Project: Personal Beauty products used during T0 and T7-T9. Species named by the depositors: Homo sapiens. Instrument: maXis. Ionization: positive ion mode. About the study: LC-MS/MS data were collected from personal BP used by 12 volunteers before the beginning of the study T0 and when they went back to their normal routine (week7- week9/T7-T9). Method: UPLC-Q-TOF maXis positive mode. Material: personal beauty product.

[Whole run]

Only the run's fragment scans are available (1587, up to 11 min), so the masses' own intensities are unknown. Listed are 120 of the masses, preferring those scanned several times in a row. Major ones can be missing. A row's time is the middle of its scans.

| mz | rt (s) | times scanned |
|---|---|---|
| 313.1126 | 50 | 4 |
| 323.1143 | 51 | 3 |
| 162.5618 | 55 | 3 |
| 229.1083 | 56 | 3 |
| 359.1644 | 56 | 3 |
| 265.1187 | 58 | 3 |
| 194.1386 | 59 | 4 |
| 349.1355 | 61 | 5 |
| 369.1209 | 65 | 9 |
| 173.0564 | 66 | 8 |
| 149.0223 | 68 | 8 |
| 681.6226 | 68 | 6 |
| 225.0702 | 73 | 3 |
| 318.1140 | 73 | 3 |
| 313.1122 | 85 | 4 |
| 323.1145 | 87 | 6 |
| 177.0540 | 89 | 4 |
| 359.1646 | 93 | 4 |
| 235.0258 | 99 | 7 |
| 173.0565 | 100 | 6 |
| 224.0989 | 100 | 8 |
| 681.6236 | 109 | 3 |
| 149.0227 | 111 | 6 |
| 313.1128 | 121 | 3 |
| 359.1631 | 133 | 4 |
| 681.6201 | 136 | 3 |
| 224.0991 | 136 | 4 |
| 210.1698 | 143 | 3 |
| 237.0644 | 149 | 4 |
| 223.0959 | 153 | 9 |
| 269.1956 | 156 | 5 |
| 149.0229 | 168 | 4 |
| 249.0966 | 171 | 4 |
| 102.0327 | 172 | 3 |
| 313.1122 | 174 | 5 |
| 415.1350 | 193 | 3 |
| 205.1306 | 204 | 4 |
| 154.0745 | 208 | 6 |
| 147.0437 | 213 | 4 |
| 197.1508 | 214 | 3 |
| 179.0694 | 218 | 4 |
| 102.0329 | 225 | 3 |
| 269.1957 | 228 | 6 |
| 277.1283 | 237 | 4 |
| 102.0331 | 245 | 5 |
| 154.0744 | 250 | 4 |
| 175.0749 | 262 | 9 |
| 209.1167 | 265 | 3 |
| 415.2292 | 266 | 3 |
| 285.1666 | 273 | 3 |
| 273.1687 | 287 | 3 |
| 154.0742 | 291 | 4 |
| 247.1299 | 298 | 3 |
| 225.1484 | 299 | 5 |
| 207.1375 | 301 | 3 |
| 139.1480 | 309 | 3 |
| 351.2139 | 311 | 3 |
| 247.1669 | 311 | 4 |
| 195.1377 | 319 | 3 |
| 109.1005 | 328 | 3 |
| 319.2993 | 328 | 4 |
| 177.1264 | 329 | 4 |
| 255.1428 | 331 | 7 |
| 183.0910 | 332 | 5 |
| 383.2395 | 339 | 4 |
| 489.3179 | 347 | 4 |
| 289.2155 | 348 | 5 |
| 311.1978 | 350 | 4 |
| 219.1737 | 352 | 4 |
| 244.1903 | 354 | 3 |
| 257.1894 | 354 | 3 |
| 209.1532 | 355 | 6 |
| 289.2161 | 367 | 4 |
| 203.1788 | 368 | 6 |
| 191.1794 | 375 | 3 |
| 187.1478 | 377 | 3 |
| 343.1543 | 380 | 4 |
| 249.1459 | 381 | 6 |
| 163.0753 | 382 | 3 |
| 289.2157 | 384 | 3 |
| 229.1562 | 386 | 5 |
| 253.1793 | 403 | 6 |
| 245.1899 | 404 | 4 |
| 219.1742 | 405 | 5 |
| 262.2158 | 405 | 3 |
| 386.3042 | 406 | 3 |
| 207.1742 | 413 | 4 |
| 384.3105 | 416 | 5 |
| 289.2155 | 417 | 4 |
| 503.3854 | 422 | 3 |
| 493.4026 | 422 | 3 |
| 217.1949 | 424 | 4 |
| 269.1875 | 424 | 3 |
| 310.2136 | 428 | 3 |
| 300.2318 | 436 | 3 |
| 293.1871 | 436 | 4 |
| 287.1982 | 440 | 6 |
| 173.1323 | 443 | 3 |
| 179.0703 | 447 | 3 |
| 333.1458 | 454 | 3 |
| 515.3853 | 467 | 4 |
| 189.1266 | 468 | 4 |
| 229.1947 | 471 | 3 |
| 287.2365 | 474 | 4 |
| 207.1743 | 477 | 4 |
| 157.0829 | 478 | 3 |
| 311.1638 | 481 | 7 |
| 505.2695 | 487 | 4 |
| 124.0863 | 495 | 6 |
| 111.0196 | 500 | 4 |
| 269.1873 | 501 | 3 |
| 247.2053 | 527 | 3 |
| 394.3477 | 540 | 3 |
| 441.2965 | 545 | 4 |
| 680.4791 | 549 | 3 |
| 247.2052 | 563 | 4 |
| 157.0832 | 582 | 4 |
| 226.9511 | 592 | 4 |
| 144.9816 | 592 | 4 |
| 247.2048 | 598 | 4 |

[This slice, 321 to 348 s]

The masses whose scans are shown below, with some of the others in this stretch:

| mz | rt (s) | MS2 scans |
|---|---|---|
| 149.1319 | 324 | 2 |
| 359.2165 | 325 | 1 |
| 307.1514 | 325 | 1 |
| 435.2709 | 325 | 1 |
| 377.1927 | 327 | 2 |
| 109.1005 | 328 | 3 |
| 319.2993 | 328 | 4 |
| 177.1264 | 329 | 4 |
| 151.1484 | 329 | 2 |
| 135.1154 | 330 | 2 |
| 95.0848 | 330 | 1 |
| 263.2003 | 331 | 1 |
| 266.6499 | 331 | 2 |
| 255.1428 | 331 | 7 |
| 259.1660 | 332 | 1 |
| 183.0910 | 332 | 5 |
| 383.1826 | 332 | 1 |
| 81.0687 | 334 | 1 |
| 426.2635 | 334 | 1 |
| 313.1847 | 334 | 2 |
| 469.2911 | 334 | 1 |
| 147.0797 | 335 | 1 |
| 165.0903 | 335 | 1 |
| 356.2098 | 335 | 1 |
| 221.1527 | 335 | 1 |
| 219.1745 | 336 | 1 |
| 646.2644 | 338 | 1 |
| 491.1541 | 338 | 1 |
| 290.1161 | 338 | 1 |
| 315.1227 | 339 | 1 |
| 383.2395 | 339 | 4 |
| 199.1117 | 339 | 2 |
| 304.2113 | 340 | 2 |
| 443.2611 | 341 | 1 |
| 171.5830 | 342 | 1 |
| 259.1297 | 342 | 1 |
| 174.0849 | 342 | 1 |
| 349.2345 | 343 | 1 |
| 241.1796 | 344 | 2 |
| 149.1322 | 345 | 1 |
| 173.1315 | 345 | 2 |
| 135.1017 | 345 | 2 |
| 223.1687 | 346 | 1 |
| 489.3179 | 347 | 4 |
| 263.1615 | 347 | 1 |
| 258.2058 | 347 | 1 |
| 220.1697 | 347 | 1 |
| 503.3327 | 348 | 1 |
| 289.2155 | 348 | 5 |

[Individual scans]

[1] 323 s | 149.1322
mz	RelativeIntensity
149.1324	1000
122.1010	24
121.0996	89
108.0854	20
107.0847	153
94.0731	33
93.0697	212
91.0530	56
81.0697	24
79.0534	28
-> Ion formula C11H17+; adduct and structure open.
Fragment ions:
- 149.1324 precursor
- 121.0996 C9H13+
- 107.0847 C8H11+
- 93.0697 C7H9+
- 91.0530 C7H7+
- 81.0697 C6H9+
- 79.0534 C6H7+

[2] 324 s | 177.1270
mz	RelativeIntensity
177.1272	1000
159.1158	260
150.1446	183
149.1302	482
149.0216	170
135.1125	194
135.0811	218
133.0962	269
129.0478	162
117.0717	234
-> Ion formula C12H17O+; adduct and structure open.

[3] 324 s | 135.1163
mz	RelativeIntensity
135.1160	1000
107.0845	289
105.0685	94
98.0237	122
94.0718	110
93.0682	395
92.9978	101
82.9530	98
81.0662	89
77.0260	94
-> Best ion formula, uncertain: C10H15+.

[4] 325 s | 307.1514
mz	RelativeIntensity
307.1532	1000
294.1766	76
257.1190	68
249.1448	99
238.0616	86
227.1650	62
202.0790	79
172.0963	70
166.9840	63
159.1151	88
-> Best ion formula, uncertain: C15H24NaO5+.

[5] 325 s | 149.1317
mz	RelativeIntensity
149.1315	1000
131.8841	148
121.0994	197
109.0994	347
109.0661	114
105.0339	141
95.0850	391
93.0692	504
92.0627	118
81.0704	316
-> Best ion formula, uncertain: C11H17+.

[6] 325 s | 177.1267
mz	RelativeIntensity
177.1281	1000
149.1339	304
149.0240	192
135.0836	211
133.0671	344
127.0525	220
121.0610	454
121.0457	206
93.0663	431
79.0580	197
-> Best ion formula, uncertain: C12H17O+. Much of the strong signal is not assigned to this ion.

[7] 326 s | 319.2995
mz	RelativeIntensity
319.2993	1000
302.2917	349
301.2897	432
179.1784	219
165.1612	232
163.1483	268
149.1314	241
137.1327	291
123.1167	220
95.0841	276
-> Ion formula C22H39O+; adduct and structure open.
Fragment ions:
- 319.2993 precursor
- 301.2897 C22H37+
- 179.1784 C13H23+
- 163.1483 C12H19+
- 149.1314 C11H17+
- 137.1327 C10H17+
- 123.1167 C9H15+
- 95.0841 C7H11+

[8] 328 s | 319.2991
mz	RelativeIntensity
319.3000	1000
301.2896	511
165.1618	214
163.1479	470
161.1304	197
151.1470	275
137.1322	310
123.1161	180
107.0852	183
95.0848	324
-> Ion formula C22H39O+; adduct and structure open.
Fragment ions:
- 319.3000 precursor
- 301.2896 C22H37+
- 163.1479 C12H19+
- 151.1470 C11H19+
- 137.1322 C10H17+
- 123.1161 C9H15+
- 107.0852 C8H11+
- 95.0848 C7H11+

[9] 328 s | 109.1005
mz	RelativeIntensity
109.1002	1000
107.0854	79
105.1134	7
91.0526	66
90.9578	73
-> Best ion formula, uncertain: C8H13+. Possibly formed in the source.

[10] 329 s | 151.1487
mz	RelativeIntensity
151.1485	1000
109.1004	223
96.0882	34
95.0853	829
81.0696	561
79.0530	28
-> Ion formula C11H19+; adduct and structure open.
Fragment ions:
- 151.1485 precursor
- 109.1004 C8H13+
- 95.0853 C7H11+
- 81.0696 C6H9+

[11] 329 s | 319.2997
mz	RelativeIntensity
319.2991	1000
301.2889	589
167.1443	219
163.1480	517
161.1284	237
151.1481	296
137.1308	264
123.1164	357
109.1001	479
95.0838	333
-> Ion formula C22H39O+; adduct and structure open. Class: Fatty Acyls.
Fragment ions:
- 319.2991 precursor
- 301.2889 C22H37+
- 167.1443 C11H19O+
- 163.1480 C12H19+
- 151.1481 C11H19+
- 123.1164 C9H15+
- 109.1001 C8H13+

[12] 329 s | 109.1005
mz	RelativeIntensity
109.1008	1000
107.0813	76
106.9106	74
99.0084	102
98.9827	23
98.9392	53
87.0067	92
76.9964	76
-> Formula: undetermined. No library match.

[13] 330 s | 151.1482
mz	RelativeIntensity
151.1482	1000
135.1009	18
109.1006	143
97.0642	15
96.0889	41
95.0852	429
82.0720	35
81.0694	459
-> Ion formula C11H19+; adduct and structure open.
Fragment ions:
- 151.1482 precursor
- 109.1006 C8H13+
- 95.0852 C7H11+
- 81.0694 C6H9+

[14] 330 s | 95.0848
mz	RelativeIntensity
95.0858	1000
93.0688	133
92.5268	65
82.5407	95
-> Ion formula C7H11+; adduct and structure open. A better scan would help confirm this.

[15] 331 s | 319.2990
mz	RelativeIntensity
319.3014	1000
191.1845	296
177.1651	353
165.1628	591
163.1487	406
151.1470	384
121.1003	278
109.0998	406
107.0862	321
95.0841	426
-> Ion formula C22H39O+; adduct and structure open.

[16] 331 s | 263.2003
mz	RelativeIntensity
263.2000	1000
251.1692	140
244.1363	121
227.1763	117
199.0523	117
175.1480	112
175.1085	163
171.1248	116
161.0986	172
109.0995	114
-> Best ion formula, uncertain: C17H27O2+.

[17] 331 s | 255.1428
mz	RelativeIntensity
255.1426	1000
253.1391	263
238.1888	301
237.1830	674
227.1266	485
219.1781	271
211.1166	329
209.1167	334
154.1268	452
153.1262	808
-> Formula: undetermined. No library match.

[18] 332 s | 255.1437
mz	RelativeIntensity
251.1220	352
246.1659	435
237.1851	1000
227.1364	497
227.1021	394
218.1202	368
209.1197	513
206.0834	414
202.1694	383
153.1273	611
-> Formula: undetermined. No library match.

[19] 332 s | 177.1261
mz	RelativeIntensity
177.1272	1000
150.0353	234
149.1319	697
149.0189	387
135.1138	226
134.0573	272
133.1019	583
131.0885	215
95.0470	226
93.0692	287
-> Best ion formula, uncertain: C12H17O+.
Ranked candidates for C12H20O3 [M+H-2H2O]+:
- 11% Dihydrojasmonic Acid, CCCCCC1C(=O)CCC1CC(=O)O
- 89% none of these
Fragment ions:
- 177.1272 precursor
- 149.1319 C11H17+
- 133.1019 C10H13+
- 93.0692 C7H9+

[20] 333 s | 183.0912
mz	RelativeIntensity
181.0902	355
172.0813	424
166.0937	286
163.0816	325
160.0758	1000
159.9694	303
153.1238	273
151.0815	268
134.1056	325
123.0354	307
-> Formula: undetermined. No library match.

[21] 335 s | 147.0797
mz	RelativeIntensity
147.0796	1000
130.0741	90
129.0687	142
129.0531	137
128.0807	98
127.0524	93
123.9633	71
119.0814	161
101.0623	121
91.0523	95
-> Best ion formula, uncertain: C10H11O+.

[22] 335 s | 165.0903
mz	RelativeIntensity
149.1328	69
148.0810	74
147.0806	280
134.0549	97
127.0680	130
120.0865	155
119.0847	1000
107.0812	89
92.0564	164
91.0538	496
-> Losses from the precursor: H2O to 147.0806, CH2O2 to 119.0847. Ranked ion formulas (unconfirmed): C10H13O2+ 0.93. Under C10H13O2+: fragment formulas: 147.0806 C10H11O+, 119.0847 C9H11+, 91.0538 C7H7+. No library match.

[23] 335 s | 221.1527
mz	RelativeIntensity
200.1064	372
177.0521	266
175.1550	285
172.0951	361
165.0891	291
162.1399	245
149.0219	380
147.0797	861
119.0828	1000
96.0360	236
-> Losses from the precursor: C4H8 to 165.0891. Formula: undetermined. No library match.

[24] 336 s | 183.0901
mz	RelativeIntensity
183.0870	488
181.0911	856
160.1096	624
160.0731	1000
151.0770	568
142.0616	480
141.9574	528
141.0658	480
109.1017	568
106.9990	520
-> Fragments with one fitting formula: 109.1017 C8H13+. Formula: undetermined. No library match.

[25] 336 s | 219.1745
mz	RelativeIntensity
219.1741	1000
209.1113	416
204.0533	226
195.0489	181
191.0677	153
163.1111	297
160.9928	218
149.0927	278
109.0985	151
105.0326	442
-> Best ion formula, uncertain: C15H23O+. Much of the strong signal is not assigned to this ion.

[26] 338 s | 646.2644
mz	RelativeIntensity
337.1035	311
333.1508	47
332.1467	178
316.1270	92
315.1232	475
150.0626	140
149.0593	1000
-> [2M+NH4]+ of C18H18O5; best candidate, uncertain: Diethylene glycol dibenzoate, O=C(OCCOCCOC(=O)c1ccccc1)c1ccccc1. Another ion of the same compound would help confirm this.
Fragment ions:
- 315.1232 C18H19O5+
- 149.0593 C9H9O2+

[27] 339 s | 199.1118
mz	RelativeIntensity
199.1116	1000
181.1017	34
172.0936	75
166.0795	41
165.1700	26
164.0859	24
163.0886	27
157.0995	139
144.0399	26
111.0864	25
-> Best ion formula, uncertain: C14H15O+.

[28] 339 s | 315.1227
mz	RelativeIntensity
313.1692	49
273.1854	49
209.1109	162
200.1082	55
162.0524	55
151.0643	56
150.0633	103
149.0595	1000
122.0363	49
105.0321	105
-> Elutes with scan 26, and together they fit one molecule, C18H18O5, as [2M+NH4]+ there and [M+H]+ here. [M+H]+ of C18H18O5; a weak lead is Diethylene glycol dibenzoate, O=C(OCCOCCOC(=O)c1ccccc1)c1ccccc1 or something close to it.
Ranked candidates for C18H18O5 [M+H]+:
- 43% Diethylene glycol dibenzoate, O=C(OCCOCCOC(=O)c1ccccc1)c1ccccc1
- 57% none of these
Fragment ions:
- 149.0595 C9H9O2+
- 105.0321 C7H5O+

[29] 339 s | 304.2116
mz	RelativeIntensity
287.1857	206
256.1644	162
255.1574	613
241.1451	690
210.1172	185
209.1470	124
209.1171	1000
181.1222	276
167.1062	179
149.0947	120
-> Best ion formula, uncertain: C15H30NO5+. A better scan would help confirm this.
Fragment ions:
- 287.1857 C15H27O5+
- 255.1574 C14H23O4+
- 241.1451 C13H21O4+
- 209.1171 C12H17O3+
- 167.1062 C10H15O2+
- 149.0947 C10H13O+

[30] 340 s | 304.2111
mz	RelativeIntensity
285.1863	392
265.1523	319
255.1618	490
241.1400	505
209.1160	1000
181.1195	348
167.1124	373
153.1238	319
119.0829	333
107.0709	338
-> Best ion formula, uncertain: C15H30NO5+. A better scan would help confirm this. Much of the strong signal is not assigned to this ion.

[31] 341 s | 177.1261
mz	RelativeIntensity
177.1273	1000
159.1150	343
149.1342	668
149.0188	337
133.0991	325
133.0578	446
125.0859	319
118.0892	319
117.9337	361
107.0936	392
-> Ion formula C12H17O+; adduct and structure open. A better scan would help confirm this. Much of the strong signal is not assigned to this ion.

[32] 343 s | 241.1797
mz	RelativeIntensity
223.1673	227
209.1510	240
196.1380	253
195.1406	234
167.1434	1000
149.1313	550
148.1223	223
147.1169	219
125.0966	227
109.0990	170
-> Ion formula C14H25O3+; adduct and structure open.

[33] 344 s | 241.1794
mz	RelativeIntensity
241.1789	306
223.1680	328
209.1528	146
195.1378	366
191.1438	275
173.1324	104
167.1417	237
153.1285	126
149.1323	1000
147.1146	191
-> Ion formula C14H25O3+; adduct and structure open.
Fragment ions:
- 241.1789 precursor
- 223.1680 C14H23O2+
- 209.1528 C13H21O2+
- 195.1378 C12H19O2+
- 191.1438 C13H19O+
- 173.1324 C13H17+
- 167.1417 C11H19O+
- 153.1285 C10H17O+
- 149.1323 C11H17+

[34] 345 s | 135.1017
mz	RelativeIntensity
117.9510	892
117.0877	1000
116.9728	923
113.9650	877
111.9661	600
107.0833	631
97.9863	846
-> Best ion formula, uncertain: C6H15O3+. Much of the strong signal is not assigned to this ion.

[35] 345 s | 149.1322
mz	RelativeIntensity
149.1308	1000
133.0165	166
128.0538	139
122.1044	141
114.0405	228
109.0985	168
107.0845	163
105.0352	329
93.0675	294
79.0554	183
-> Losses from the precursor: C3H6 to 107.0845. Fragments with one fitting formula: 79.0554 C6H7+. Formula: undetermined. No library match.

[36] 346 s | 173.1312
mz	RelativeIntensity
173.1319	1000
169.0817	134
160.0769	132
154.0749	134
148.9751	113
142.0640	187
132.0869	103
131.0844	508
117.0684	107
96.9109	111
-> Losses from the precursor: C3H6 to 131.0844, C4H8 to 117.0684. Formula: undetermined. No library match.

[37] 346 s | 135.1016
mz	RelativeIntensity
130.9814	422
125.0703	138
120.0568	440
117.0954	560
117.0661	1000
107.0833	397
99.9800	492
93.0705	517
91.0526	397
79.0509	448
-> Best ion formula, uncertain: C6H15O3+. This spectrum alone may not be enough to confirm it. Much of the strong signal is not assigned to this ion.

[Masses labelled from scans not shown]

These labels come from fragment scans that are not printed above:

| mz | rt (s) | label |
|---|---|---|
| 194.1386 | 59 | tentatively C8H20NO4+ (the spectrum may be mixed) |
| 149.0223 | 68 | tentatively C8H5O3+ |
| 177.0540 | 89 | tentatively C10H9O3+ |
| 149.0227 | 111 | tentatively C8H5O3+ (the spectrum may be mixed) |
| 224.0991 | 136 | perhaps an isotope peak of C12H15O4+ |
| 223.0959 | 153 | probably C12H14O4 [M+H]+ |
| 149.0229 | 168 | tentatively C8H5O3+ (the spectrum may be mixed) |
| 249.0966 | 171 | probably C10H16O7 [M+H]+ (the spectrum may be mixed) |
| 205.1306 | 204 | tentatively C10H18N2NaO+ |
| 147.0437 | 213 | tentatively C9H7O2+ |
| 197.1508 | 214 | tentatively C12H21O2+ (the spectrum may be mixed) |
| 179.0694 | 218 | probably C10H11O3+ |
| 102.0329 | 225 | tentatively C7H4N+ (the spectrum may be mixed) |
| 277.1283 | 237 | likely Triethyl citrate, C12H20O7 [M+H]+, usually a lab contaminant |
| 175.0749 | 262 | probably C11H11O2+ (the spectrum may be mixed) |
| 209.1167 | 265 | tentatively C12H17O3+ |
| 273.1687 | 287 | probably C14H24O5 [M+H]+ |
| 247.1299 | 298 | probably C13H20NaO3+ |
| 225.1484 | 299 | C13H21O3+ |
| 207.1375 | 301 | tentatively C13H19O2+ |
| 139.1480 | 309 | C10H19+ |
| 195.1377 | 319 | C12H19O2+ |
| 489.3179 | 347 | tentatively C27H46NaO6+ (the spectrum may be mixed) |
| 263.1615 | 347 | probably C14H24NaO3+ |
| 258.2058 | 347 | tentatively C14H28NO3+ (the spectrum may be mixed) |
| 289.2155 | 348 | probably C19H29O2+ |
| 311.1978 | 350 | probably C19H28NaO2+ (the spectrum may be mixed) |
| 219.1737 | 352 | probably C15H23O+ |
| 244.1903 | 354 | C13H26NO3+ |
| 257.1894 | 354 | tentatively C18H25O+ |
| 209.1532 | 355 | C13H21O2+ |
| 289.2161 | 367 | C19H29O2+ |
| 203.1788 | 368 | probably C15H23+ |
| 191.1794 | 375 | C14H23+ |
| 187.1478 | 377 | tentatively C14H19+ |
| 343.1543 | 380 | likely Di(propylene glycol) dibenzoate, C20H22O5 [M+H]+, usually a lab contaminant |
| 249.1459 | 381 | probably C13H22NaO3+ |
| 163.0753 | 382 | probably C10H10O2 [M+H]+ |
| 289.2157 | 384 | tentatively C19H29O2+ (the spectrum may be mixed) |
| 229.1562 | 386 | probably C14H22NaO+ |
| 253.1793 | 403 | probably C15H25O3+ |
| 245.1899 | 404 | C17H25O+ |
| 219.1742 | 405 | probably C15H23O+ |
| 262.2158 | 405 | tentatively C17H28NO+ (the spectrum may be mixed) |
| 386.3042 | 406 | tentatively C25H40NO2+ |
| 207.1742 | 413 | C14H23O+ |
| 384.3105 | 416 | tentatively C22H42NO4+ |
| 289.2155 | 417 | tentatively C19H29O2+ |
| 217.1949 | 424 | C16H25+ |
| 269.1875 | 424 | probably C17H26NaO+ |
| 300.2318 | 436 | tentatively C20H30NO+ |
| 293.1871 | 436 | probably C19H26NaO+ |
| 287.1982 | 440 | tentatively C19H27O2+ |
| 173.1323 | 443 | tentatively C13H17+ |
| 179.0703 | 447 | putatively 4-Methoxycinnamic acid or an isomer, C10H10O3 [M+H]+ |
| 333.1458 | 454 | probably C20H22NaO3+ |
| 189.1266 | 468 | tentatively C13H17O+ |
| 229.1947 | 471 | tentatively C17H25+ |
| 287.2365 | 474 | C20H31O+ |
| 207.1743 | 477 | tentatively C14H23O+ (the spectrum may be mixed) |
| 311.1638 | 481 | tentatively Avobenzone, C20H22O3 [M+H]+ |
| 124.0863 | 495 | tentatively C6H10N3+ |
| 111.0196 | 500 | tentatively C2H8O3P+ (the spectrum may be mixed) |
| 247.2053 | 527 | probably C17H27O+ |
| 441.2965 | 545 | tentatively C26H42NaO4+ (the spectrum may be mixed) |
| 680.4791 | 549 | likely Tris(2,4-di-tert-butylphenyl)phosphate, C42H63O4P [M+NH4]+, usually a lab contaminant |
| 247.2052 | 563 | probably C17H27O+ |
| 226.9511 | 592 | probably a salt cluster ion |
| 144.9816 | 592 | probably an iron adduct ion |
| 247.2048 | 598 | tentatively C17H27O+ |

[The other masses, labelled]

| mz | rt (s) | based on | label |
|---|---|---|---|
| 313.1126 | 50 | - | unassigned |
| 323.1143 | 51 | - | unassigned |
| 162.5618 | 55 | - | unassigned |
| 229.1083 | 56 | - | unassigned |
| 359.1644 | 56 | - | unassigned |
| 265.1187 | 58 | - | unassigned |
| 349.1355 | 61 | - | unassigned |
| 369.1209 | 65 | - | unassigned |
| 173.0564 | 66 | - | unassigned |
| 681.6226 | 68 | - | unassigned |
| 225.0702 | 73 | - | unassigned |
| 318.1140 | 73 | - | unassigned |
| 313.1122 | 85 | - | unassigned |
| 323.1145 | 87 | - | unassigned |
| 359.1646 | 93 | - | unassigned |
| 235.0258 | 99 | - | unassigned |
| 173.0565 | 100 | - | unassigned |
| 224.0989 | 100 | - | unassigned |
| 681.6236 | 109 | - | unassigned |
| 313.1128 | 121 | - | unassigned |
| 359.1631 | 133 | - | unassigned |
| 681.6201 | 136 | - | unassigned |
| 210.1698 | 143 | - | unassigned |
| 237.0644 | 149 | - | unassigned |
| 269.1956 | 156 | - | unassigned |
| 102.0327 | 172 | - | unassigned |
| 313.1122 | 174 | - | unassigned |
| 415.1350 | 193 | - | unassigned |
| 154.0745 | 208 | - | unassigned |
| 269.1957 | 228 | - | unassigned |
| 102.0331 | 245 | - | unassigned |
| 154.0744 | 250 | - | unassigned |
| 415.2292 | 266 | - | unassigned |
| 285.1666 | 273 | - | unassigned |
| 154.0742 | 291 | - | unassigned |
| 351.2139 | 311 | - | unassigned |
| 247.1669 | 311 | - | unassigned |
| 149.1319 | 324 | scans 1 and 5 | C11H17+ |
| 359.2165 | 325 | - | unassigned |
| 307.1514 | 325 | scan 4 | tentatively C15H24NaO5+ |
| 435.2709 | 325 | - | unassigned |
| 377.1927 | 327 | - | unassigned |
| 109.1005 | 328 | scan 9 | tentatively C8H13+ |
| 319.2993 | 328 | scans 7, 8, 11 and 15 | C22H39O+ |
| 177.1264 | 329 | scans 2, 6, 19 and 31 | probably C12H17O+ |
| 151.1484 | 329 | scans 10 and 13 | C11H19+ |
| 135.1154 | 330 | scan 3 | tentatively C10H15+ |
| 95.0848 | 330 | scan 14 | probably C7H11+ |
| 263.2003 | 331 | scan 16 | tentatively C17H27O2+ |
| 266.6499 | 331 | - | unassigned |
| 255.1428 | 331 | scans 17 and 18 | unassigned |
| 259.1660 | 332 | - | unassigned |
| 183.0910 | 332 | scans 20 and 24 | unassigned |
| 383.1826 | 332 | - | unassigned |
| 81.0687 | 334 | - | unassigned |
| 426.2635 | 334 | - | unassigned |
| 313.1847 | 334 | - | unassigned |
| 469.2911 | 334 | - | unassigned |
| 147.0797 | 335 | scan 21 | tentatively C10H11O+ |
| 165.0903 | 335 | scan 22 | unassigned |
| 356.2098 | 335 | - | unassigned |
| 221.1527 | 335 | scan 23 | unassigned |
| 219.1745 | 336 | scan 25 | tentatively C15H23O+ (the spectrum may be mixed) |
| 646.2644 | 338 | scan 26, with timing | probably [2M+NH4]+ of the molecule that gives 315.1227 (tentatively Diethylene glycol dibenzoate or an isomer), usually a lab contaminant |
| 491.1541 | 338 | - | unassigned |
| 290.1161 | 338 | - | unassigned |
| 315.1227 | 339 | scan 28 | tentatively Diethylene glycol dibenzoate or an isomer, C18H18O5 [M+H]+, usually a lab contaminant |
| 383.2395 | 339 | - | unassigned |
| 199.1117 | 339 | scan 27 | tentatively C14H15O+ |
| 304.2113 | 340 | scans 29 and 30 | tentatively C15H30NO5+ |
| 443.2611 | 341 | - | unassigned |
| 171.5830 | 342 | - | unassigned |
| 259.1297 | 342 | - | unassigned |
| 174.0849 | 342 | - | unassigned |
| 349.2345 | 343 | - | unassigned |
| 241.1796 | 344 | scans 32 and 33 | probably C14H25O3+ |
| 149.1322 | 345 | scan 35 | unassigned |
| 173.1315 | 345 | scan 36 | unassigned |
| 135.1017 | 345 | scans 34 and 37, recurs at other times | tentatively C6H15O3+ (the spectrum may be mixed) (perhaps background, or a peak's tail) |
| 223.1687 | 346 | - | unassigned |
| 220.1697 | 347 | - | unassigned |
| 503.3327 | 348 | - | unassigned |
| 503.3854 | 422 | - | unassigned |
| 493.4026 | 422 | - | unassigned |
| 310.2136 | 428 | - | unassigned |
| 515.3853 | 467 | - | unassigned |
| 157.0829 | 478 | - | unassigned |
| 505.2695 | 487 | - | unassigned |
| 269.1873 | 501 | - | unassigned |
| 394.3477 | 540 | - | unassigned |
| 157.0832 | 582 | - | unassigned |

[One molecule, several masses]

- At 339 s, 2 masses probably come from one molecule, tentatively Diethylene glycol dibenzoate or an isomer (C18H18O5), usually a lab contaminant: 315.1227 [M+H]+ and 646.2644 [2M+NH4]+.